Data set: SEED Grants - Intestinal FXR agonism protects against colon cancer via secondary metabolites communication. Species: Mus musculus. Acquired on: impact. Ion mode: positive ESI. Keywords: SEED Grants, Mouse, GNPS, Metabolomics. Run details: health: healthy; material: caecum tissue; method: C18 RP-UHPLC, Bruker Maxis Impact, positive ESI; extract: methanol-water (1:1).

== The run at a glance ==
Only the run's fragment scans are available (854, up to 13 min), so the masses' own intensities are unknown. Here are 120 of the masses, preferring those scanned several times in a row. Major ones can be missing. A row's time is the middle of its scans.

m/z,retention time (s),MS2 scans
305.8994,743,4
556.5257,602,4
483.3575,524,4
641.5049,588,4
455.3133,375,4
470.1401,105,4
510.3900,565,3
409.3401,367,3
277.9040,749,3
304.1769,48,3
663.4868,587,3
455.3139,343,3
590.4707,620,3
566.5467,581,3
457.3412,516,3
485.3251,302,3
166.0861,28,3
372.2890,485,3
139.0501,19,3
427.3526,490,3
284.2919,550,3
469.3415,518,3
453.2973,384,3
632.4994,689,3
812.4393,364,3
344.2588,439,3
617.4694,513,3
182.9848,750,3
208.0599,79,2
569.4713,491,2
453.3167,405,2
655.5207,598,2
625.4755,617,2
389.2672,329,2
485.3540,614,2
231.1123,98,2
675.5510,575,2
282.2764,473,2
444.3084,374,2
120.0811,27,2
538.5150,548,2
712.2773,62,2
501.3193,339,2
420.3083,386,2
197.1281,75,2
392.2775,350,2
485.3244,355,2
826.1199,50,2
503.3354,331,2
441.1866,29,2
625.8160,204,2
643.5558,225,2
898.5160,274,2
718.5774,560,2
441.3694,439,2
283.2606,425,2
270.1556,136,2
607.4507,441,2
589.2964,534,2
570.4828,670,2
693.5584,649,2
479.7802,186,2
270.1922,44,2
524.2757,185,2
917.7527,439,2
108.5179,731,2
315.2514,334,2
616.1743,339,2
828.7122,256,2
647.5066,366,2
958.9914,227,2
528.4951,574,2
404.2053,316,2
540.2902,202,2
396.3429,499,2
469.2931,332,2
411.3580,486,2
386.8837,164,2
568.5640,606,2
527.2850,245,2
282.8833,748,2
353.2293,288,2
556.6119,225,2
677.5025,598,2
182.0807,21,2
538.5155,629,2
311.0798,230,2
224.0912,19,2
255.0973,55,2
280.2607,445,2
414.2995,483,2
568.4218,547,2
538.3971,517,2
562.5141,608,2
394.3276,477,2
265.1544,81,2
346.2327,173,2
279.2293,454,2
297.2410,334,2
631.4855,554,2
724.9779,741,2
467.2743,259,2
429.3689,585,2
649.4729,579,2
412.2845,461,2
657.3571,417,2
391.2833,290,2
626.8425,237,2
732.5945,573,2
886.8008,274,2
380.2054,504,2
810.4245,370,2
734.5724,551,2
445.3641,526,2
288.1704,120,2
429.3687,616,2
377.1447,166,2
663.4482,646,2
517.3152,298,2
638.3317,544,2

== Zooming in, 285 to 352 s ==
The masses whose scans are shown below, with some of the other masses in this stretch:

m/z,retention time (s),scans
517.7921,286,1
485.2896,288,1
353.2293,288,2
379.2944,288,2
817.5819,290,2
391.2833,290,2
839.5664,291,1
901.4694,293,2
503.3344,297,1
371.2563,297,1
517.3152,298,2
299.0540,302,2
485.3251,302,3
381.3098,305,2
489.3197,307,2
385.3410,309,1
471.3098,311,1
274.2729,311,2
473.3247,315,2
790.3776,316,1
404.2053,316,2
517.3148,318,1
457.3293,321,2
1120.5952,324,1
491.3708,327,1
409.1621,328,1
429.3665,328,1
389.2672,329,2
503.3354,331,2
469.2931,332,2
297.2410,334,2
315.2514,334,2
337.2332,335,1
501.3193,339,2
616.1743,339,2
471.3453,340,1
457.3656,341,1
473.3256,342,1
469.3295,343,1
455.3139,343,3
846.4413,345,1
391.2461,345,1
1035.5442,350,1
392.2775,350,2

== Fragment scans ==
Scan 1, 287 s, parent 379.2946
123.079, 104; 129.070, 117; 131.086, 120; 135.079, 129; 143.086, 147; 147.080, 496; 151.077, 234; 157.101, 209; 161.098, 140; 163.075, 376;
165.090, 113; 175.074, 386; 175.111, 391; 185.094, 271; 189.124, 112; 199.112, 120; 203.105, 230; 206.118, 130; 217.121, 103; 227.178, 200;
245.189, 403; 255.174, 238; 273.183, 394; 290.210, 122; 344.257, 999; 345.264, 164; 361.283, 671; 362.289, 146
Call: Ion formula probably C22H39N2O3+.
Peak assignments:
- 123.079: C8H11O+
- 129.070: C10H9+
- 131.086: C10H11+
- 135.079: C9H11O+
- 143.086: C11H11+
- 147.080: C10H11O+
- 157.101: C12H13+
- 163.075: C10H11O2+
- 165.090: C10H13O2+
- 175.074: C11H11O2+
- 175.111: C12H15O+
- 185.094: C13H13O+
- 189.124: C8H17N2O3+
- 199.112: C14H15O+
- 203.105: C13H15O2+
- 206.118: C12H16NO2+
- 245.189: C17H25O+
- 290.210: C18H28NO2+ (loss of C4H11NO)
- 344.257: C22H34NO2+ (loss of H2O + NH3)
- 361.283: C22H37N2O2+ (loss of H2O)

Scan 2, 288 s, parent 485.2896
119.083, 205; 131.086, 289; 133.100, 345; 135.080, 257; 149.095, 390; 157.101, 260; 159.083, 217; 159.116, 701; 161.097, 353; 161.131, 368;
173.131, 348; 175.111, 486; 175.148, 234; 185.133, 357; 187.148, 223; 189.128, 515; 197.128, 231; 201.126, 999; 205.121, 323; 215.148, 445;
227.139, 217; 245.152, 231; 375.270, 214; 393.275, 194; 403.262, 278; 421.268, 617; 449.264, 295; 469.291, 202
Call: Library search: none. Tentative formulas, best first: C29H41O6+, score 0.38.

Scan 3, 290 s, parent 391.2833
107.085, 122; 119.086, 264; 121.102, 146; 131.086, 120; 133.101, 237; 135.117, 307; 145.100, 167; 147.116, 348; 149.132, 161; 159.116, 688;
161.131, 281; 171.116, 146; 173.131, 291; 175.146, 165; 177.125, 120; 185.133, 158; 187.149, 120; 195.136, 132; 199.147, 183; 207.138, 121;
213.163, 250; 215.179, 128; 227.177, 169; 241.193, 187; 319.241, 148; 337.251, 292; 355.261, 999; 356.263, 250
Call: C24H39O4+; most likely C24H38O4 as [M+H]+. No structure assigned. Likely class: Steroids and steroid derivatives.
Structure candidates, most likely first:
- CC(CCC(=O)O)C1CCC2C3CC(=O)C4CC(O)CCC4(C)C3CCC12C as [M+H]+, p=0.16
- 3beta,7beta-Dihydroxychol-5-en-24-oic Acid, CC(CCC(=O)O)C1CCC2C3C(O)C=C4CC(O)CCC4(C)C3CCC12C as [M+H]+, p=0.06
- Muricholic acid, CC(CCC(=O)O)C1CCC2C3C(O)C(O)C4CC(O)CCC4(C)C3CCC12C as [M+H-H2O]+, p=0.04
- 12alpha-hydroxy-3-oxo-5beta-cholan-24-oate, CC(CCC(=O)O)C1CCC2C3CCC4CC(=O)CCC4(C)C3CC(O)C12C as [M+H]+, p=0.04
- other, p=0.70
Peak assignments:
- 107.085: C8H11+
- 119.086: C9H11+
- 121.102: C9H13+
- 131.086: C10H11+
- 133.101: C10H13+
- 135.117: C10H15+
- 145.100: C11H13+
- 147.116: C11H15+
- 149.132: C11H17+
- 159.116: C12H15+
- 161.131: C12H17+
- 171.116: C13H15+
- 173.131: C13H17+
- 175.146: C13H19+
- 177.125: C12H17O+
- 185.133: C14H17+
- 187.149: C14H19+
- 195.136: C12H19O2+
- 199.147: C15H19+
- 207.138: C13H19O2+
- 213.163: C16H21+
- 215.179: C16H23+
- 227.177: C17H23+
- 241.193: C18H25+
- 319.241: C24H31+
- 337.251: C24H33O+ (loss of 3 H2O)
- 355.261: C24H35O2+ (loss of 2 H2O)

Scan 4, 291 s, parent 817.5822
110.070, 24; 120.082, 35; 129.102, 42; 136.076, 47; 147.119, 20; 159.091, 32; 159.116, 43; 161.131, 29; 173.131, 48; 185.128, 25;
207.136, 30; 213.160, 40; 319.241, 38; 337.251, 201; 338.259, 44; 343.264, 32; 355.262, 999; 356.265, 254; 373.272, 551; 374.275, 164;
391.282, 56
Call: Ion formula C48H81O10+; adduct and structure open. Likely class: Steroids and steroid derivatives.
Peak assignments:
- 159.116: C12H15+
- 173.131: C13H17+
- 337.251: C24H33O+
- 355.262: C24H35O2+
- 373.272: C24H37O3+
- 391.282: C24H39O4+

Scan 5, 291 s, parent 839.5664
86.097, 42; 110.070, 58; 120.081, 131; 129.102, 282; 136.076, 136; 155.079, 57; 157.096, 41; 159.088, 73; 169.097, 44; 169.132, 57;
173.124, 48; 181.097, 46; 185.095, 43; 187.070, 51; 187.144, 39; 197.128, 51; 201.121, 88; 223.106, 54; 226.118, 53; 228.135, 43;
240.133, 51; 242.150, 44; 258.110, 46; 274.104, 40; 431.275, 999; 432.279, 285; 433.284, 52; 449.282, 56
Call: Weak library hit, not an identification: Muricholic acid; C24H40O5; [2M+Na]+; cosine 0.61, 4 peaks. No confident formula.

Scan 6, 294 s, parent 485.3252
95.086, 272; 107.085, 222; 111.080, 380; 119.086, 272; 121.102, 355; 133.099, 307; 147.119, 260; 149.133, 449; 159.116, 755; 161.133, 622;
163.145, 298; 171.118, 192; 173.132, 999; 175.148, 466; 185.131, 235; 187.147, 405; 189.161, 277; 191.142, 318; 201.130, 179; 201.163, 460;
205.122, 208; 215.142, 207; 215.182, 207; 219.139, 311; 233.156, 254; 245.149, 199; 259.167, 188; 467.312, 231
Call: C30H45O5+; most likely C30H44O5 as [M+H]+. No structure assigned. Likely class: Prenol lipids.
Peak assignments:
- 95.086: C7H11+
- 107.085: C8H11+
- 111.080: C7H11O+
- 119.086: C9H11+
- 121.102: C9H13+
- 133.099: C10H13+
- 149.133: C11H17+
- 159.116: C12H15+
- 161.133: C12H17+
- 171.118: C13H15+
- 173.132: C13H17+
- 175.148: C13H19+
- 185.131: C14H17+
- 187.147: C14H19+
- 189.161: C14H21+
- 191.142: C13H19O+
- 201.163: C15H21+
- 205.122: C13H17O2+
- 215.142: C15H19O+
- 219.139: C14H19O2+
- 259.167: C17H23O2+
- 467.312: C30H43O4+ (loss of H2O)

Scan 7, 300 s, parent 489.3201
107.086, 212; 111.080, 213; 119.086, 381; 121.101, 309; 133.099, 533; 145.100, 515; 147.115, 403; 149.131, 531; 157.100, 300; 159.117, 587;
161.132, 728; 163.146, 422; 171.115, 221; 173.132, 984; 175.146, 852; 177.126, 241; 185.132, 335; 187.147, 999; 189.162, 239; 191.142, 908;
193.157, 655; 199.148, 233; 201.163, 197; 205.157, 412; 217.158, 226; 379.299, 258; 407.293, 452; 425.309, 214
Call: C29H45O6+; most likely C29H44O6 as [M+H]+. No structure assigned.
Structure candidates for C29H44O6 [M+H]+, most likely first:
- CC1(C)CCC2(C(=O)O)CCC3=C(CCC4C3(C)CCC3C4(C)CC(O)C(O)C3(C)C(=O)O)C2C1, p=0.15
- other, p=0.85
Peak assignments:
- 107.086: C8H11+
- 111.080: C7H11O+
- 119.086: C9H11+
- 121.101: C9H13+
- 133.099: C10H13+
- 145.100: C11H13+
- 147.115: C11H15+
- 149.131: C11H17+
- 157.100: C12H13+
- 159.117: C12H15+
- 161.132: C12H17+
- 163.146: C12H19+
- 171.115: C13H15+
- 173.132: C13H17+
- 175.146: C13H19+
- 177.126: C12H17O+
- 185.132: C14H17+
- 187.147: C14H19+
- 189.162: C14H21+
- 191.142: C13H19O+
- 193.157: C13H21O+
- 199.148: C15H19+
- 201.163: C15H21+
- 205.157: C14H21O+
- 217.158: C15H21O+
- 379.299: C27H39O+
- 407.293: C28H39O2+

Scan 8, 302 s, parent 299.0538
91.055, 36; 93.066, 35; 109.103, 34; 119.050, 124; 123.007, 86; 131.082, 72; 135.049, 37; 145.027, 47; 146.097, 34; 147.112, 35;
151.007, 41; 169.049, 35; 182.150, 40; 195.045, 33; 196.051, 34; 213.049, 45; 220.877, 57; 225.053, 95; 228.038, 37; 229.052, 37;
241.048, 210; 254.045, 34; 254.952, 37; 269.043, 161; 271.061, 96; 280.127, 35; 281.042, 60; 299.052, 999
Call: Ion formula C16H11O6+; adduct and structure open.

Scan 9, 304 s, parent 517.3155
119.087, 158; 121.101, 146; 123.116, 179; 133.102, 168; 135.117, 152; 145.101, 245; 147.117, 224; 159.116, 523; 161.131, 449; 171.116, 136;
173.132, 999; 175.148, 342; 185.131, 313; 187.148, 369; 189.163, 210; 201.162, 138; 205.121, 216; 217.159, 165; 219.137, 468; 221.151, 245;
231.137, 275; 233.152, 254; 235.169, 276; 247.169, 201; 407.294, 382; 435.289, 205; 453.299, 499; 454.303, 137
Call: C30H45O7+; most likely C30H44O7 as [M+H]+. No structure assigned.
Peak assignments:
- 119.087: C9H11+
- 121.101: C9H13+
- 123.116: C9H15+
- 133.102: C10H13+
- 135.117: C10H15+
- 145.101: C11H13+
- 147.117: C11H15+
- 159.116: C12H15+
- 161.131: C12H17+
- 171.116: C13H15+
- 173.132: C13H17+
- 175.148: C13H19+
- 185.131: C14H17+
- 187.148: C14H19+
- 189.163: C14H21+
- 201.162: C15H21+
- 205.121: C13H17O2+
- 217.159: C15H21O+
- 219.137: C14H19O2+
- 221.151: C14H21O2+
- 231.137: C15H19O2+
- 233.152: C15H21O2+
- 235.169: C15H23O2+
- 247.169: C16H23O2+
- 435.289: C29H39O3+
- 453.299: C29H41O4+ (loss of CH2O2 + H2O)

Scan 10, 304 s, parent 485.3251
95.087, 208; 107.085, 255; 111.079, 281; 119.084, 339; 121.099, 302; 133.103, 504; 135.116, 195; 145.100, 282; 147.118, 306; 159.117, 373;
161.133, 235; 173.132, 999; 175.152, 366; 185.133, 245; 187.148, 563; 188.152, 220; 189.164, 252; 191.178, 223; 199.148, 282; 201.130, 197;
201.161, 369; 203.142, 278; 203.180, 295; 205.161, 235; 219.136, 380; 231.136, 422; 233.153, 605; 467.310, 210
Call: Ion formula probably C30H45O5+.
Peak assignments:
- 107.085: C8H11+
- 111.079: C7H11O+
- 119.084: C9H11+
- 121.099: C9H13+
- 133.103: C10H13+
- 135.116: C10H15+
- 145.100: C11H13+
- 147.118: C11H15+
- 159.117: C12H15+
- 161.133: C12H17+
- 173.132: C13H17+
- 185.133: C14H17+
- 187.148: C14H19+
- 189.164: C14H21+
- 191.178: C14H23+
- 199.148: C15H19+
- 203.142: C14H19O+
- 203.180: C15H23+
- 219.136: C14H19O2+
- 231.136: C15H19O2+
- 233.153: C15H21O2+
- 467.310: C30H43O4+ (loss of H2O)

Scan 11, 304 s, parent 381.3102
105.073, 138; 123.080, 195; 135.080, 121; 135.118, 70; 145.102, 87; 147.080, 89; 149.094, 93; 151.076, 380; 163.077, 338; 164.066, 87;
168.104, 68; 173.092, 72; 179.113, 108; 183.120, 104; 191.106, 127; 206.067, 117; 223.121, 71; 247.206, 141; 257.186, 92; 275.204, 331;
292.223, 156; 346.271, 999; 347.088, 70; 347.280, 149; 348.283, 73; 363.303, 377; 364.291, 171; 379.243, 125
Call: Ion formula probably C22H41N2O3+.
Peak assignments:
- 123.080: C8H11O+
- 135.080: C9H11O+
- 135.118: C10H15+
- 145.102: C11H13+
- 147.080: C10H11O+
- 149.094: C10H13O+
- 151.076: C9H11O2+
- 173.092: C7H13N2O3+
- 191.106: C12H15O2+
- 247.206: C17H27O+
- 257.186: C13H25N2O3+
- 292.223: C18H30NO2+ (loss of C4H11NO)
- 346.271: C22H36NO2+ (loss of H2O + NH3)
- 363.303: C22H39N2O2+ (loss of H2O)

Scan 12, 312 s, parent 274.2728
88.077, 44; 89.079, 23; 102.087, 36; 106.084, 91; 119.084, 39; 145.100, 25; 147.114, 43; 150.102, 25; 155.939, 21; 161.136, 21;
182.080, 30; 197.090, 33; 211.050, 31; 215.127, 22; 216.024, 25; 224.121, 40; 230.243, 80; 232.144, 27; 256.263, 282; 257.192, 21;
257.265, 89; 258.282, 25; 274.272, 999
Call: C16H36NO2+; most likely C16H35NO2 as [M+H]+. No structure assigned.

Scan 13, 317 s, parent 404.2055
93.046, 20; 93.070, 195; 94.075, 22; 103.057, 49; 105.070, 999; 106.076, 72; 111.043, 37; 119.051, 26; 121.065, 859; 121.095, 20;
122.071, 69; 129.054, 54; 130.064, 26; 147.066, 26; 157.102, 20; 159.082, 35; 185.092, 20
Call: C22H30NO6+; most likely C22H26O6 as [M+NH4]+. No structure assigned.
Structure candidates for C22H26O6 [M+NH4]+, most likely first:
- Cc1ccc(C2OC3COC(c4ccc(C)cc4)OC3C(C(O)CO)O2)cc1, p=0.47
- Cc1ccc(C2OCC(C(O)C(O)C3COC(c4ccc(C)cc4)O3)O2)cc1, p=0.09
- Cc1ccccc1C1OC2COC(c3ccccc3C)OC2C(C(O)CO)O1, p=0.04
- Cc1ccc(C2OCC(C3OC(c4ccc(C)cc4)OC3C(O)CO)O2)cc1, p=0.03
- other, p=0.37
Peak assignments:
- 93.070: C7H9+
- 105.070: C8H9+
- 121.065: C8H9O+
- 129.054: C6H9O3+

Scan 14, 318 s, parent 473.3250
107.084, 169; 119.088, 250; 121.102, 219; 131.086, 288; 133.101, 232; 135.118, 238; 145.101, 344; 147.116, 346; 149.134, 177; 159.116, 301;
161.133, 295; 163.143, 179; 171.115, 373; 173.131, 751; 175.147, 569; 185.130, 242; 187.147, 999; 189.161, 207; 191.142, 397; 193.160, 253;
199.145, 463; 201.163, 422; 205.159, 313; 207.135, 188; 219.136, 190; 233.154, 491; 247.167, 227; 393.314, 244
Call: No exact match. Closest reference: Machaerogenin, CC1(CO)CC2C3=CCC4C5(C)CCC(O)C(C)(C)C5CCC4(C)C3(C)CCC23CC1OC3=O ([M+H]+ 471.3469), shifted by +1.9793 (+O -CH2). Formula C29H44O5, [M+H]+. The formula is firmer than the structure.
Peak assignments:
- 107.084: C8H11+
- 121.102: C9H13+
- 131.086: C10H11+
- 133.101: C10H13+
- 135.118: C10H15+
- 145.101: C11H13+
- 147.116: C11H15+
- 159.116: C12H15+
- 161.133: C12H17+
- 171.115: C13H15+
- 173.131: C13H17+
- 175.147: C13H19+
- 185.130: C14H17+
- 187.147: C14H19+
- 189.161: C14H21+
- 191.142: C13H19O+
- 193.160: C13H21O+
- 199.145: C15H19+
- 201.163: C15H21+
- 205.159: C14H21O+
- 219.136: C14H19O2+

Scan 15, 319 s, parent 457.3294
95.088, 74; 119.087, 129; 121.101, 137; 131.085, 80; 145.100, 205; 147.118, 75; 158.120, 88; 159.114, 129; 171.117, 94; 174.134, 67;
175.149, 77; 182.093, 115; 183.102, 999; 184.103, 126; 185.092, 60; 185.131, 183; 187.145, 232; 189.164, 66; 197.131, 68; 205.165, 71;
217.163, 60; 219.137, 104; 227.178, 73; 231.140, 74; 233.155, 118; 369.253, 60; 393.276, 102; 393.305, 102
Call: Ion formula C29H45O4+; adduct and structure open.
Structure candidates for C29H44O4 [M+H]+, most likely first:
- 30-Norhederagenin, C=C1CCC2(C(=O)O)CCC3(C)C(=CCC4C5(C)CCC(O)C(C)(CO)C5CCC43C)C2C1, p=0.17
- other, p=0.83
Peak assignments:
- 119.087: C9H11+
- 121.101: C9H13+
- 131.085: C10H11+
- 145.100: C11H13+
- 147.118: C11H15+
- 171.117: C13H15+
- 175.149: C13H19+
- 183.102: C10H15O3+
- 185.131: C14H17+
- 187.145: C14H19+
- 189.164: C14H21+
- 197.131: C15H17+
- 219.137: C14H19O2+
- 227.178: C17H23+
- 233.155: C15H21O2+
- 369.253: C28H33+
- 393.276: C27H37O2+

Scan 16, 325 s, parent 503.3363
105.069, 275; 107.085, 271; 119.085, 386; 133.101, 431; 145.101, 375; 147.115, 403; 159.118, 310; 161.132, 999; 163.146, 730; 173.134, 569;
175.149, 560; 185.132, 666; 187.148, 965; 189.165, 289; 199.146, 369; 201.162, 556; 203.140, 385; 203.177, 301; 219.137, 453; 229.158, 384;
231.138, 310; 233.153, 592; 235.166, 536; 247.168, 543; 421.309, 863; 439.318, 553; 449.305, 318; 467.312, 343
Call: Ion formula C30H47O6+; adduct and structure open. This scan alone may not settle the call.
Peak assignments:
- 105.069: C8H9+
- 107.085: C8H11+
- 119.085: C9H11+
- 133.101: C10H13+
- 145.101: C11H13+
- 147.115: C11H15+
- 159.118: C12H15+
- 161.132: C12H17+
- 163.146: C12H19+
- 175.149: C13H19+
- 185.132: C14H17+
- 187.148: C14H19+
- 199.146: C15H19+
- 201.162: C15H21+
- 203.140: C14H19O+
- 203.177: C15H23+
- 219.137: C14H19O2+
- 229.158: C16H21O+
- 231.138: C15H19O2+
- 233.153: C15H21O2+
- 235.166: C15H23O2+
- 247.168: C16H23O2+
- 421.309: C29H41O2+
- 439.318: C29H43O3+ (loss of CH2O2 + H2O)
- 449.305: C30H41O3+ (loss of 3 H2O)
- 467.312: C30H43O4+ (loss of 2 H2O)

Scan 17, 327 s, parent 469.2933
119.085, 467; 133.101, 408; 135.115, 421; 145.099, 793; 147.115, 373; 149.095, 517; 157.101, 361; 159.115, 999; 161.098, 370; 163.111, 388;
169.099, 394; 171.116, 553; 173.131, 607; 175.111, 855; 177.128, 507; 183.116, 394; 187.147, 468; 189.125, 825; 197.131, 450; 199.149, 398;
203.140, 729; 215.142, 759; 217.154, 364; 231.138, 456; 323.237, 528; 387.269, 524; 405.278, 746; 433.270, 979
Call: Ion formula C29H41O5+; adduct and structure open.
Peak assignments:
- 119.085: C9H11+
- 133.101: C10H13+
- 135.115: C10H15+
- 145.099: C11H13+
- 147.115: C11H15+
- 149.095: C10H13O+
- 157.101: C12H13+
- 159.115: C12H15+
- 163.111: C11H15O+
- 169.099: C13H13+
- 171.116: C13H15+
- 173.131: C13H17+
- 175.111: C12H15O+
- 177.128: C12H17O+
- 183.116: C14H15+
- 187.147: C14H19+
- 189.125: C13H17O+
- 197.131: C15H17+
- 199.149: C15H19+
- 203.140: C14H19O+
- 215.142: C15H19O+
- 231.138: C15H19O2+
- 323.237: C23H31O+
- 387.269: C28H35O+
- 405.278: C28H37O2+ (loss of CH2O2 + H2O)
- 433.270: C29H37O3+ (loss of 2 H2O)

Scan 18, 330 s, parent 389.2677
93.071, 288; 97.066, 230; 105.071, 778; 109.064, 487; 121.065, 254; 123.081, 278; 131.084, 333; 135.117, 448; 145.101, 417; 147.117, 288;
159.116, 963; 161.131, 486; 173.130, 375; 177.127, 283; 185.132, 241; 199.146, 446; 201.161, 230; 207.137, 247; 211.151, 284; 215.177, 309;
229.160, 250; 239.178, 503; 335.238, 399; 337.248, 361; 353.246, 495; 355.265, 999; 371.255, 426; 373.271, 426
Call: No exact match. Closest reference: 3a,4b,7a-trihydroxy-5b-cholanoic acid, CC(CCC(=O)O)C1CCC2C3C(O)CC4C(O)C(O)CCC4(C)C3CCC12C ([M+H-H2O]+ 391.2843), shifted by -2.0157 (-H2). Ion formula C24H37O4+. Treat the relationship as a lead only.
Peak assignments:
- 93.071: C7H9+
- 105.071: C8H9+
- 131.084: C10H11+
- 135.117: C10H15+
- 145.101: C11H13+
- 147.117: C11H15+
- 159.116: C12H15+
- 161.131: C12H17+
- 173.130: C13H17+
- 177.127: C12H17O+
- 185.132: C14H17+
- 199.146: C15H19+
- 201.161: C15H21+
- 215.177: C16H23+
- 229.160: C16H21O+
- 239.178: C18H23+
- 335.238: C24H31O+ (loss of 3 H2O)
- 353.246: C24H33O2+ (loss of 2 H2O)
- 371.255: C24H35O3+ (loss of H2O)

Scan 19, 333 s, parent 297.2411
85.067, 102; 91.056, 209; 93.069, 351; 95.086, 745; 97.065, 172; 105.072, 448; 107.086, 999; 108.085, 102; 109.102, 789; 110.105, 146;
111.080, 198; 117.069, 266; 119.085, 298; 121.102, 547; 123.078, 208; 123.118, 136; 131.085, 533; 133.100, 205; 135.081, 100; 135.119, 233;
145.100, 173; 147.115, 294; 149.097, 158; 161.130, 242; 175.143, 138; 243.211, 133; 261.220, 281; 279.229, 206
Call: Ion formula C18H33O3+; adduct and structure open.
Peak assignments:
- 93.069: C7H9+
- 95.086: C7H11+
- 97.065: C6H9O+
- 107.086: C8H11+
- 109.102: C8H13+
- 111.080: C7H11O+
- 117.069: C9H9+
- 119.085: C9H11+
- 121.102: C9H13+
- 123.078: C8H11O+
- 123.118: C9H15+
- 131.085: C10H11+
- 133.100: C10H13+
- 135.081: C9H11O+
- 145.100: C11H13+
- 147.115: C11H15+
- 149.097: C10H13O+
- 243.211: C18H27+ (loss of 3 H2O)
- 261.220: C18H29O+ (loss of 2 H2O)
- 279.229: C18H31O2+ (loss of H2O)

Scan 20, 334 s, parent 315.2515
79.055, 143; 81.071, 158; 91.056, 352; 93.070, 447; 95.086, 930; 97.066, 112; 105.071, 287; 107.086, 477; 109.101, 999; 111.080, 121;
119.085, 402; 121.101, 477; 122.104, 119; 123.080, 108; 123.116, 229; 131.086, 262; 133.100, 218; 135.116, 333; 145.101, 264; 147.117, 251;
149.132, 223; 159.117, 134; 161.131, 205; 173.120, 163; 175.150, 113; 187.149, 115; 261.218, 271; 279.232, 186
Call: C18H35O4+; most likely C18H34O4 as [M+H]+. No structure assigned.
Structure candidates for C18H34O4 [M+H]+, most likely first:
- 18-hydroxy-(9,10)-epoxy-octadecanoate, O=C(O)CCCCCCCC1OC1CCCCCCCCO, p=0.11
- other, p=0.89
Peak assignments:
- 79.055: C6H7+
- 81.071: C6H9+
- 91.056: C7H7+
- 93.070: C7H9+
- 95.086: C7H11+
- 97.066: C6H9O+
- 105.071: C8H9+
- 107.086: C8H11+
- 109.101: C8H13+
- 111.080: C7H11O+
- 119.085: C9H11+
- 121.101: C9H13+
- 123.080: C8H11O+
- 123.116: C9H15+
- 131.086: C10H11+
- 133.100: C10H13+
- 135.116: C10H15+
- 145.101: C11H13+
- 147.117: C11H15+
- 149.132: C11H17+
- 159.117: C12H15+
- 161.131: C12H17+
- 261.218: C18H29O+ (loss of 3 H2O)
- 279.232: C18H31O2+ (loss of 2 H2O)

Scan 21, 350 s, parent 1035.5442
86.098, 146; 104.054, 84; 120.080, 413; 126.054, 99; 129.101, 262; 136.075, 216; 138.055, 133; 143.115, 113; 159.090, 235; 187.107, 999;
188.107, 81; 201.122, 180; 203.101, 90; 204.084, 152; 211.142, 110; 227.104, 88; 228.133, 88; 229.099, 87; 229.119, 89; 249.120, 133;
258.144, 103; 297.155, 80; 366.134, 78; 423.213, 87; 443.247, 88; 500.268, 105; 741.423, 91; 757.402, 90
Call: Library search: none. No confident formula. By mass alone: 86.098 C5H12N+.

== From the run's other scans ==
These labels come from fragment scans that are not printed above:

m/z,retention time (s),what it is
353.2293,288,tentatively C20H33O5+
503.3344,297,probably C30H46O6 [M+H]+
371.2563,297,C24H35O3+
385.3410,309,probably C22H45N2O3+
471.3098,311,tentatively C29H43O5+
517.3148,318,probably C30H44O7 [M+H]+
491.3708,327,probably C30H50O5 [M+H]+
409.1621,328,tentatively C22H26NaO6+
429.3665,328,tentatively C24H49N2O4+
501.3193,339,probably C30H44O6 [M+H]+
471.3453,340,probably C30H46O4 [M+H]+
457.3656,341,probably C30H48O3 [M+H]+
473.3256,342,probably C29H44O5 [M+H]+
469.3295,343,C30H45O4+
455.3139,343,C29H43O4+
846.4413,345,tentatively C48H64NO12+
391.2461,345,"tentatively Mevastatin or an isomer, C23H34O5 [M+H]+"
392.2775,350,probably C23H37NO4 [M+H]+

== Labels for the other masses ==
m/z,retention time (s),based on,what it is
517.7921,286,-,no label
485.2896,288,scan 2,no label
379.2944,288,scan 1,tentatively C22H39N2O3+
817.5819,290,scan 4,C48H81O10+
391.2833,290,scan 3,probably C24H38O4 [M+H]+
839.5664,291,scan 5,no label
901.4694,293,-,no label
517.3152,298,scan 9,probably C30H44O7 [M+H]+
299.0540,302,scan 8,probably C16H11O6+
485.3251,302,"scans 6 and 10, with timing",probably [M+H-H2O]+ of the molecule that gives 503.3344 (C30H46O6)
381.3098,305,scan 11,tentatively C22H41N2O3+
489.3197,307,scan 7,probably C29H44O6 [M+H]+
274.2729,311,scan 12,probably C16H35NO2 [M+H]+
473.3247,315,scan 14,probably C29H44O5 [M+H]+
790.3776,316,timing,probably [2M+NH4]+ of the molecule that gives 404.2053 (C22H26O6)
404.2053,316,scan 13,probably C22H26O6 [M+NH4]+
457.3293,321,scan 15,C29H45O4+
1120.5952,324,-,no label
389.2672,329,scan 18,C24H37O4+
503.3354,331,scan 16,probably C30H47O6+
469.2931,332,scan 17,C29H41O5+
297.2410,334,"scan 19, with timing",probably [M+H-H2O]+ of the molecule that gives 315.2514 (C18H34O4)
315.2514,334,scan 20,probably C18H34O4 [M+H]+
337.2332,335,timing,probably [M+Na]+ of the molecule that gives 315.2514 (C18H34O4)
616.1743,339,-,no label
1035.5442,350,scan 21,no label

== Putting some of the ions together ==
- At 297 s, 2 masses probably come from one molecule, C30H46O6: 503.3344 [M+H]+ and 485.3251 [M+H-H2O]+.
- At 316 s, 2 masses probably come from one molecule, C22H26O6: 404.2053 [M+NH4]+ and 790.3776 [2M+NH4]+.
- At 334 s, 3 masses probably come from one molecule, C18H34O4: 315.2514 [M+H]+, 337.2332 [M+Na]+ and 297.2410 [M+H-H2O]+.